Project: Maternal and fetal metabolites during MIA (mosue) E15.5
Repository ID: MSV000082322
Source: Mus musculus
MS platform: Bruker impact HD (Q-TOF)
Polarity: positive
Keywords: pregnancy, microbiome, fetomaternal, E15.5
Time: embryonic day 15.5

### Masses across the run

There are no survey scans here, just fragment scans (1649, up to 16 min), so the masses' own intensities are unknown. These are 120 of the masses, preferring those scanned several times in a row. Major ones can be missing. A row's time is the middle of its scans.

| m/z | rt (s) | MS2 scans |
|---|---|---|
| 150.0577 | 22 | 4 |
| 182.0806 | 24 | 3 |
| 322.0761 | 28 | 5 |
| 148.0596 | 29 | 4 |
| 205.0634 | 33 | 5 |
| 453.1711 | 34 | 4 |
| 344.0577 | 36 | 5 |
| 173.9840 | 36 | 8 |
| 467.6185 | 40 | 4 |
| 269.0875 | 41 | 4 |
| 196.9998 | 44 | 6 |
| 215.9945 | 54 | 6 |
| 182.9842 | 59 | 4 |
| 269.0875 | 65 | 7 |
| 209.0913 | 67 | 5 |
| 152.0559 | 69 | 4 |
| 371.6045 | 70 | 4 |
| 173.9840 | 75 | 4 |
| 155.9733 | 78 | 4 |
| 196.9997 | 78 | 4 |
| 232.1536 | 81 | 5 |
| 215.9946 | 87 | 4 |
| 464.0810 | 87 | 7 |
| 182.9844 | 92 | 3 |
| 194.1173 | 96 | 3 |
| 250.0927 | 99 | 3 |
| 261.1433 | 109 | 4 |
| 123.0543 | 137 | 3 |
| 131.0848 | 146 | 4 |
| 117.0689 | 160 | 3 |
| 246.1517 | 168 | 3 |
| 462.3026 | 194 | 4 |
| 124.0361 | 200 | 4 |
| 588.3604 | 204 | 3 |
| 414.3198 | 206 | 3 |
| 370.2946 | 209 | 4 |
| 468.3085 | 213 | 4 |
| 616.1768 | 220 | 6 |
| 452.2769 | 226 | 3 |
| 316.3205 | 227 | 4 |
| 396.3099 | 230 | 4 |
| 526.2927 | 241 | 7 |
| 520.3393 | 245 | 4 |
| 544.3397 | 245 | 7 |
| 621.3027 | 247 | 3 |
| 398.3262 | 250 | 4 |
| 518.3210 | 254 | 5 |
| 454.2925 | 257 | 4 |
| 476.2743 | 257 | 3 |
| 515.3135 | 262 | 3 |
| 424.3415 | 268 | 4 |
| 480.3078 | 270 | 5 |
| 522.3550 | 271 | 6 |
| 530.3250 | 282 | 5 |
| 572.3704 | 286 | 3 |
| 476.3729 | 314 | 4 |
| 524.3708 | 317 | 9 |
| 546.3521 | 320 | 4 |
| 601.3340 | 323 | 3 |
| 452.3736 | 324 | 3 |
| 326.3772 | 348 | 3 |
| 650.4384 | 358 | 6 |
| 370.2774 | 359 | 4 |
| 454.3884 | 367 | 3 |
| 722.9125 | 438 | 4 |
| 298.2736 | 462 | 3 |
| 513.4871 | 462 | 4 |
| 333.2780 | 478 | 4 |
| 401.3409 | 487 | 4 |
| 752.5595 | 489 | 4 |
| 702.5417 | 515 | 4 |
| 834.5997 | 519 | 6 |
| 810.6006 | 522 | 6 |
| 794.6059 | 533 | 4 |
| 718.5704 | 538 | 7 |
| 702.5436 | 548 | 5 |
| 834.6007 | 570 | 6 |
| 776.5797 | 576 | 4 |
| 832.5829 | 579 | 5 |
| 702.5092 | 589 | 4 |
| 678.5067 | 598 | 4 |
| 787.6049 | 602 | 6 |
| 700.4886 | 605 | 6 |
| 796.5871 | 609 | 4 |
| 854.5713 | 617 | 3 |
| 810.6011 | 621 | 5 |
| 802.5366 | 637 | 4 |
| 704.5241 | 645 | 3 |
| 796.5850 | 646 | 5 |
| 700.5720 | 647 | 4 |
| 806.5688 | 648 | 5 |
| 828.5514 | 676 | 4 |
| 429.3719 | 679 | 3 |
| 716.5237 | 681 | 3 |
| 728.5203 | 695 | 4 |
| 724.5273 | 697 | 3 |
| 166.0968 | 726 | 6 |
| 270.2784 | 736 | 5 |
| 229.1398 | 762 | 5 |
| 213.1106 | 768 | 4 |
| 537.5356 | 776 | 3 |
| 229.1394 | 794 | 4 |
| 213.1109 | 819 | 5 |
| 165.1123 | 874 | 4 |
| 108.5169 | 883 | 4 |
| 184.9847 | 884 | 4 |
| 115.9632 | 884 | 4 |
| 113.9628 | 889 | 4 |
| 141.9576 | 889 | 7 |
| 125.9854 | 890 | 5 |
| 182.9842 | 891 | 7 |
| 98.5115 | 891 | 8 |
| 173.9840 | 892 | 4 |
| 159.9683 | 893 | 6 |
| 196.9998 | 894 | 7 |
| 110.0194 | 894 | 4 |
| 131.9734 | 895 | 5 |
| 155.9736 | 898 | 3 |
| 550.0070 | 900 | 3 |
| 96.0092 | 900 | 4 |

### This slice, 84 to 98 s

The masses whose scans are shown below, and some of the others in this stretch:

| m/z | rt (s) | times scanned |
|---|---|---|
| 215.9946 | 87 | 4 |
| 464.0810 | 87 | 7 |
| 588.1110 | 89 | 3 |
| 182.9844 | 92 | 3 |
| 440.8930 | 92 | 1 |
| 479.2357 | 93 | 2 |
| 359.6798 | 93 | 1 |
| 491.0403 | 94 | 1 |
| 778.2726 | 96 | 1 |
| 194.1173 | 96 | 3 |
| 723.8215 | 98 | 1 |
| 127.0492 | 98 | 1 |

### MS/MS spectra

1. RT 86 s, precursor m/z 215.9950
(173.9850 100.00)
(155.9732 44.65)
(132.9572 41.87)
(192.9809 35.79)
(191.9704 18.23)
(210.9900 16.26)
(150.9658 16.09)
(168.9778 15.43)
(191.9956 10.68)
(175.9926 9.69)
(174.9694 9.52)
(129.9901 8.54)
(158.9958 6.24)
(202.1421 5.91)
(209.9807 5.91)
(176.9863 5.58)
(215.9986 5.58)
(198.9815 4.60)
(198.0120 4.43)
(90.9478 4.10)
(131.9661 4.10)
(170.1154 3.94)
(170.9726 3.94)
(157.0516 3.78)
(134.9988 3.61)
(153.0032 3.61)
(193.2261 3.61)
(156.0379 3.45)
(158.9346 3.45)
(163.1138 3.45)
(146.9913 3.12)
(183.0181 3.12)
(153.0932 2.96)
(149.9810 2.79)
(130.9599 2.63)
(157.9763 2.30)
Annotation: Reads as inorganic or metal-containing ion. Confidence 0.80.

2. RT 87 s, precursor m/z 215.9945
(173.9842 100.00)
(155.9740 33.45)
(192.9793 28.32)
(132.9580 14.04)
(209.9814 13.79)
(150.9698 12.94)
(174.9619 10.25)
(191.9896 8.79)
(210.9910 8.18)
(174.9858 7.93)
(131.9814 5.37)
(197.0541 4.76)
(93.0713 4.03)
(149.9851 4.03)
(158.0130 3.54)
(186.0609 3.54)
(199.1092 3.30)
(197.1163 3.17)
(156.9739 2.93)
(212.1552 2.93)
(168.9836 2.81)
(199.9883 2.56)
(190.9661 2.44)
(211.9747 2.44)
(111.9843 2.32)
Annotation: Reads as inorganic or metal-containing ion. Confidence 0.80.

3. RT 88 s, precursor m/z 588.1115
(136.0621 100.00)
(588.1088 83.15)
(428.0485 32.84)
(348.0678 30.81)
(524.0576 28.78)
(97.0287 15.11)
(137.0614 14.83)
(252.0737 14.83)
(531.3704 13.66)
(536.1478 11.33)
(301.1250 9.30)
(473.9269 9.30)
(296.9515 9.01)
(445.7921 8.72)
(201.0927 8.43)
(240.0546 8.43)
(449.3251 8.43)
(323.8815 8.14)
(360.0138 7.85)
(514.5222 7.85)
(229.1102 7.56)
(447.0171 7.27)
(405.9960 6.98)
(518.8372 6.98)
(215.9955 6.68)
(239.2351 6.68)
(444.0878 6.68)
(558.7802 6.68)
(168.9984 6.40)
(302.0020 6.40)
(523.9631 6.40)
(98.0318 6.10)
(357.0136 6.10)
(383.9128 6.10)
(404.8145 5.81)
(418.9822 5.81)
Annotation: Best ion formula, uncertain: C17H28N5O14P2+. Confidence 0.58. Likely class: Purine nucleotides.
Peak assignments:
  97.0287: C5H5O2+
  168.9984: C4HN4O4+
  447.0171: C11H17N2O13P2+
  524.0576: C15H20N5O12P2+
  588.1088: C17H28N5O14P2+ precursor
Chance of each structure for C17H27N5O14P2 [M+H]+:
  Nc1ncnc2c1ncn2C1OC(COP(=O)(O)CP(=O)(O)OC2OC(CO)C(O)C(O)C2O)C(O)C1O, p=35%
  CCOC1OC(COP(=O)(O)OP(=O)(O)OCC2OC(n3cnc4c(N)ncnc43)C(O)C2O)C(O)C1O, p=12%
  Nc1ncnc2c1ncn2C1OC(COP(=O)(O)OP(=O)(O)OC2CC(CO)C(O)C(O)C2O)C(O)C1O, p=5%
  other, p=48%

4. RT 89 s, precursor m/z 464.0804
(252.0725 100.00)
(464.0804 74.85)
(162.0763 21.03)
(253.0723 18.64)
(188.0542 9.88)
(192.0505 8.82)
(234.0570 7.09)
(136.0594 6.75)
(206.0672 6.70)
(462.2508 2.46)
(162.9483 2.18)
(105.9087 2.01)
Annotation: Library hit: 2-[[9-[(2S,3S,4R,5R)-3,4-dihydroxy-5-(phosphonooxymethyl)oxolan-2-yl]purin-6-yl]amino]butanedioic acid; C14H18N5O11P; [M+H]+; O=C(O)CC(Nc1ncnc2c1ncn2C1OC(COP(=O)(O)O)C(O)C1O)C(=O)O.
Peak assignments:
  136.0594: C4H10NO4+
  162.0763: C7H8N5+
  192.0505: C7H6N5O2+
  464.0804: C14H19N5O11P+ precursor

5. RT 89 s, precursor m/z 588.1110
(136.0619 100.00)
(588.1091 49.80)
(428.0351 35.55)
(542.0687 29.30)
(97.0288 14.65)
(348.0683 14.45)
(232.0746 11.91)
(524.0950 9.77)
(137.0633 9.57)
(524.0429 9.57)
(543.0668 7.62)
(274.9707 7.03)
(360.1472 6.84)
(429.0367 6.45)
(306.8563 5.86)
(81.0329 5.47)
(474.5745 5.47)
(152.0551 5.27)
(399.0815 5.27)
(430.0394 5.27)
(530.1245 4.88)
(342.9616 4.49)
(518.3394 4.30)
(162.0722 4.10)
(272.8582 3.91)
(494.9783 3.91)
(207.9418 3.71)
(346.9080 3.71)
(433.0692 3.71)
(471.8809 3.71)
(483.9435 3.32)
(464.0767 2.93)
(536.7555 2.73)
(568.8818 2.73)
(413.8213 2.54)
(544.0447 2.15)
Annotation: Likely formula C17H27N5O14P2 ([M+H]+, ion C17H28N5O14P2+). Confidence 0.76.
Peak assignments:
  81.0329: C5H5O+
  97.0288: C5H5O2+
  524.0429: C16H20N3O13P2+
  542.0687: C15H22N5O13P2+ (C2H6O lost)
  588.1091: C17H28N5O14P2+ precursor
Chance of each structure for C17H27N5O14P2 [M+H]+:
  Nc1ncnc2c1ncn2C1OC(COP(=O)(O)CP(=O)(O)OC2OC(CO)C(O)C(O)C2O)C(O)C1O, p=39%
  Nc1ncnc2c1ncn2C1OC(COP(=O)(O)OP(=O)(O)OC2CC(CO)C(O)C(O)C2O)C(O)C1O, p=19%
  CCOC1OC(COP(=O)(O)OP(=O)(O)OCC2OC(n3cnc4c(N)ncnc43)C(O)C2O)C(O)C1O, p=9%
  other, p=33%

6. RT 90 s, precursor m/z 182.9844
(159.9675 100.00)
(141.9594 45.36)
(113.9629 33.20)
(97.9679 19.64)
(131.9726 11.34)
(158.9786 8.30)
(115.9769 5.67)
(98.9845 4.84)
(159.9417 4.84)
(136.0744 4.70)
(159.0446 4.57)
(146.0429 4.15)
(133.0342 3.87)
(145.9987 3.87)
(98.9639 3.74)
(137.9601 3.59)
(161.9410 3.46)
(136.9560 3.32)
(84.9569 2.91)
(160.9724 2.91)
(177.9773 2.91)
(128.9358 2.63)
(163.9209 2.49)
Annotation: Reads as inorganic or metal-containing ion. Confidence 0.80.

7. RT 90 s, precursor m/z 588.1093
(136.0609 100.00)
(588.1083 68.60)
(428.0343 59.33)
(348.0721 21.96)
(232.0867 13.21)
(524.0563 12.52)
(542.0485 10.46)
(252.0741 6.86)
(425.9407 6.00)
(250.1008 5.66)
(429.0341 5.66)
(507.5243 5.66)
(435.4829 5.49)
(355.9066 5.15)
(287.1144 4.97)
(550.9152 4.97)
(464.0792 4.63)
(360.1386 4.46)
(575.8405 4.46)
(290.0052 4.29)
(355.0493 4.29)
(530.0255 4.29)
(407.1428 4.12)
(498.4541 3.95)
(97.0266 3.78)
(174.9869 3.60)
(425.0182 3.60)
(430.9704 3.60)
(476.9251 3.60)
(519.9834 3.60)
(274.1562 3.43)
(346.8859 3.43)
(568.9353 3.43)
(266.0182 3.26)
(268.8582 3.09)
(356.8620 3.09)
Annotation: Likely formula C17H27N5O14P2 ([M+H]+, ion C17H28N5O14P2+). Confidence 0.83. Likely class: Purine nucleotides.
Peak assignments:
  136.0609: C5H6N5+
  250.1008: C8H16N3O6+
  524.0563: C15H20N5O12P2+
  588.1083: C17H28N5O14P2+ precursor

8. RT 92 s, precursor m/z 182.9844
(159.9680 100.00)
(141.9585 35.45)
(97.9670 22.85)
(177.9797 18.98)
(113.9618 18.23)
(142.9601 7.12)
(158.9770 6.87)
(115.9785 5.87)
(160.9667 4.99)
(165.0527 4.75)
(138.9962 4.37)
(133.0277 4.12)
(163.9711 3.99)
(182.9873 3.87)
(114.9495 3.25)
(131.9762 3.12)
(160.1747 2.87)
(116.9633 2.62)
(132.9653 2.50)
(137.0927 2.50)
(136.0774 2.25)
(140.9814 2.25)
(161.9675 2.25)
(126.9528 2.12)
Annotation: Reads as inorganic or metal-containing ion. Confidence 0.80.

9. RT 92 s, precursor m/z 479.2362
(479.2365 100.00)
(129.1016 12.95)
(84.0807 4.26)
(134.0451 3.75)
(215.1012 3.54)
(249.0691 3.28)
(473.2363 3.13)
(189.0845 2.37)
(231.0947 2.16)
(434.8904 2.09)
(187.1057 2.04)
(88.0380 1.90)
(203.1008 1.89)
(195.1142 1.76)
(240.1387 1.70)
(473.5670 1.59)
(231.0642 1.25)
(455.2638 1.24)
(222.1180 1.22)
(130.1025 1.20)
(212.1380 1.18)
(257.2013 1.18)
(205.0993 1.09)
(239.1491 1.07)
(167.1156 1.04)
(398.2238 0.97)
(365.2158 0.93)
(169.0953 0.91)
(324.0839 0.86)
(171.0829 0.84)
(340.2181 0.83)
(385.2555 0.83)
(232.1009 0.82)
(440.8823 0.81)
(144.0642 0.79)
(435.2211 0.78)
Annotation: By mass alone: 144.0642 C6H10NO3+, 88.0380 C3H6NO2+, 84.0807 C5H10N+.

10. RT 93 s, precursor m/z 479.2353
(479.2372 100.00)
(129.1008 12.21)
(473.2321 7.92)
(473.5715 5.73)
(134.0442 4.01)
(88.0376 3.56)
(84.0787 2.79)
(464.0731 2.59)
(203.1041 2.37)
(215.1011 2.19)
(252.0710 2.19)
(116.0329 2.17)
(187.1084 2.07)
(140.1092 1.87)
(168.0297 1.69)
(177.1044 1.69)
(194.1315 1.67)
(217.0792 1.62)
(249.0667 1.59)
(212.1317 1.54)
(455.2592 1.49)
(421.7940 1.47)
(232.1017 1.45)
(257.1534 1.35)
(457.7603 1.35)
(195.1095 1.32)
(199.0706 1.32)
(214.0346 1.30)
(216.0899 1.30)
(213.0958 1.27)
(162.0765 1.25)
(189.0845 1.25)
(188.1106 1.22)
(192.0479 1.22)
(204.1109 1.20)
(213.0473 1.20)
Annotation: By mass alone: 116.0329 C4H6NO3+.

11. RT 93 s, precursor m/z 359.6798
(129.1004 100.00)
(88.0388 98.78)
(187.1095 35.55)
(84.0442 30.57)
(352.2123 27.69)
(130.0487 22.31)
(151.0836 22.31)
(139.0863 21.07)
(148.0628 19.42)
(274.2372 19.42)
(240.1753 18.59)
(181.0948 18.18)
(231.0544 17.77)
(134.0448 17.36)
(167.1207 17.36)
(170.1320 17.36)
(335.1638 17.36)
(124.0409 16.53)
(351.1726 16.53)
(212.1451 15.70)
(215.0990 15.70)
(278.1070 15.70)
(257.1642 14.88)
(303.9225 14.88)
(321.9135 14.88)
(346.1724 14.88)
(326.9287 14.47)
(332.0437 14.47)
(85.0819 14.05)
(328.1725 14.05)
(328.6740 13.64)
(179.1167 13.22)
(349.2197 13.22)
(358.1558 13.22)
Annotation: By mass alone: 139.0863 C7H11N2O+, 130.0487 C5H8NO3+, 88.0388 C3H6NO2+, 84.0442 C4H6NO+.

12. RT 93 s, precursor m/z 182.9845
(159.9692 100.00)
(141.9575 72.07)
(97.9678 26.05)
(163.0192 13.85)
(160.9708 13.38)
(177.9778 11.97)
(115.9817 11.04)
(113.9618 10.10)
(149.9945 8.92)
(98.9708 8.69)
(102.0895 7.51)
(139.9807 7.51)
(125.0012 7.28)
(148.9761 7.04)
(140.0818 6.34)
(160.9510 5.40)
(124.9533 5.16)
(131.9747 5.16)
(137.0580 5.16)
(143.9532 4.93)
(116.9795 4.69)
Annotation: Reads as inorganic or metal-containing ion. Confidence 0.80.

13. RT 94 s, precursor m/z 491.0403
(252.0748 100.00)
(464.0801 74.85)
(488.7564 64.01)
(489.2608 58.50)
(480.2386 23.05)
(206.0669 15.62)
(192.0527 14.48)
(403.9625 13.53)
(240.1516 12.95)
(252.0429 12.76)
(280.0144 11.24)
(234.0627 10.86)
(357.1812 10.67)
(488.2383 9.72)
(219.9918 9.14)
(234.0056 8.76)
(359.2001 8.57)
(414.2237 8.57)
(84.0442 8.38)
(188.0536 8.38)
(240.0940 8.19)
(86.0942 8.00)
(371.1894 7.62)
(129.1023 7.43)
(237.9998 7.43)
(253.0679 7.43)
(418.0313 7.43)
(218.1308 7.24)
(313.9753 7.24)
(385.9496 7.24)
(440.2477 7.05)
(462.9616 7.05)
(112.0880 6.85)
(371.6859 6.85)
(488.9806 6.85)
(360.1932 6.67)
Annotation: By mass alone: 129.1023 C6H13N2O+, 84.0442 C4H6NO+.

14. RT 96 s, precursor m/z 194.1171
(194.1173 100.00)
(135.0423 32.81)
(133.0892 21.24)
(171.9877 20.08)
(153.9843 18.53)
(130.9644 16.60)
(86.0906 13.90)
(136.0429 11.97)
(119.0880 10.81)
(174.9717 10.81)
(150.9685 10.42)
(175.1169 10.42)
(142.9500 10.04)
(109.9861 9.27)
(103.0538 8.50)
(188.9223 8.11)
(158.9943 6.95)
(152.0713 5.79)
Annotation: Best ion formula, uncertain: C11H16NO2+. Much of the strong signal is not assigned to this ion.

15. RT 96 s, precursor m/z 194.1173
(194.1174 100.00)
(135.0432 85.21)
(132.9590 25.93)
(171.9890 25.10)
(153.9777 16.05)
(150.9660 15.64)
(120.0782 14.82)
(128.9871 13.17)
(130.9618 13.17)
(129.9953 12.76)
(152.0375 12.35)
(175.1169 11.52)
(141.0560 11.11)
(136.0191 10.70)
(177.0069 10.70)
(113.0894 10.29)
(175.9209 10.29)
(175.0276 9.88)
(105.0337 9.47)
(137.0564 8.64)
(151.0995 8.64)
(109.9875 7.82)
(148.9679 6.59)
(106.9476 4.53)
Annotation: Best ion formula, uncertain: C11H16NO2+.

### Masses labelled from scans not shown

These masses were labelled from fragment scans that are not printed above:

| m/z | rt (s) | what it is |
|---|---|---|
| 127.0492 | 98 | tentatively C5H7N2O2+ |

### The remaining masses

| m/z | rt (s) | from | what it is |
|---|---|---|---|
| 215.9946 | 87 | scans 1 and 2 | probably an inorganic or metal-containing ion |
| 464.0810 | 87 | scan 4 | putatively 2-[[9-[(2S,3S,4R,5R)-3,4-dihydroxy-5-(phosphonooxymethyl)oxolan-2-yl]purin-6-yl]amino]butanedioic acid, C14H18N5O11P [M+H]+ |
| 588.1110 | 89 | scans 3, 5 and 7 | probably C17H27N5O14P2 [M+H]+ |
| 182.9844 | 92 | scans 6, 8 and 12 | probably an inorganic or metal-containing ion |
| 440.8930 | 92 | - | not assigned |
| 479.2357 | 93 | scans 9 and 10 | not assigned |
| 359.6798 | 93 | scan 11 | not assigned |
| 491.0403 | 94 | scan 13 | not assigned |
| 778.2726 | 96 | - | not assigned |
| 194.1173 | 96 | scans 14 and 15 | tentatively C11H16NO2+ (the spectrum may be mixed) |
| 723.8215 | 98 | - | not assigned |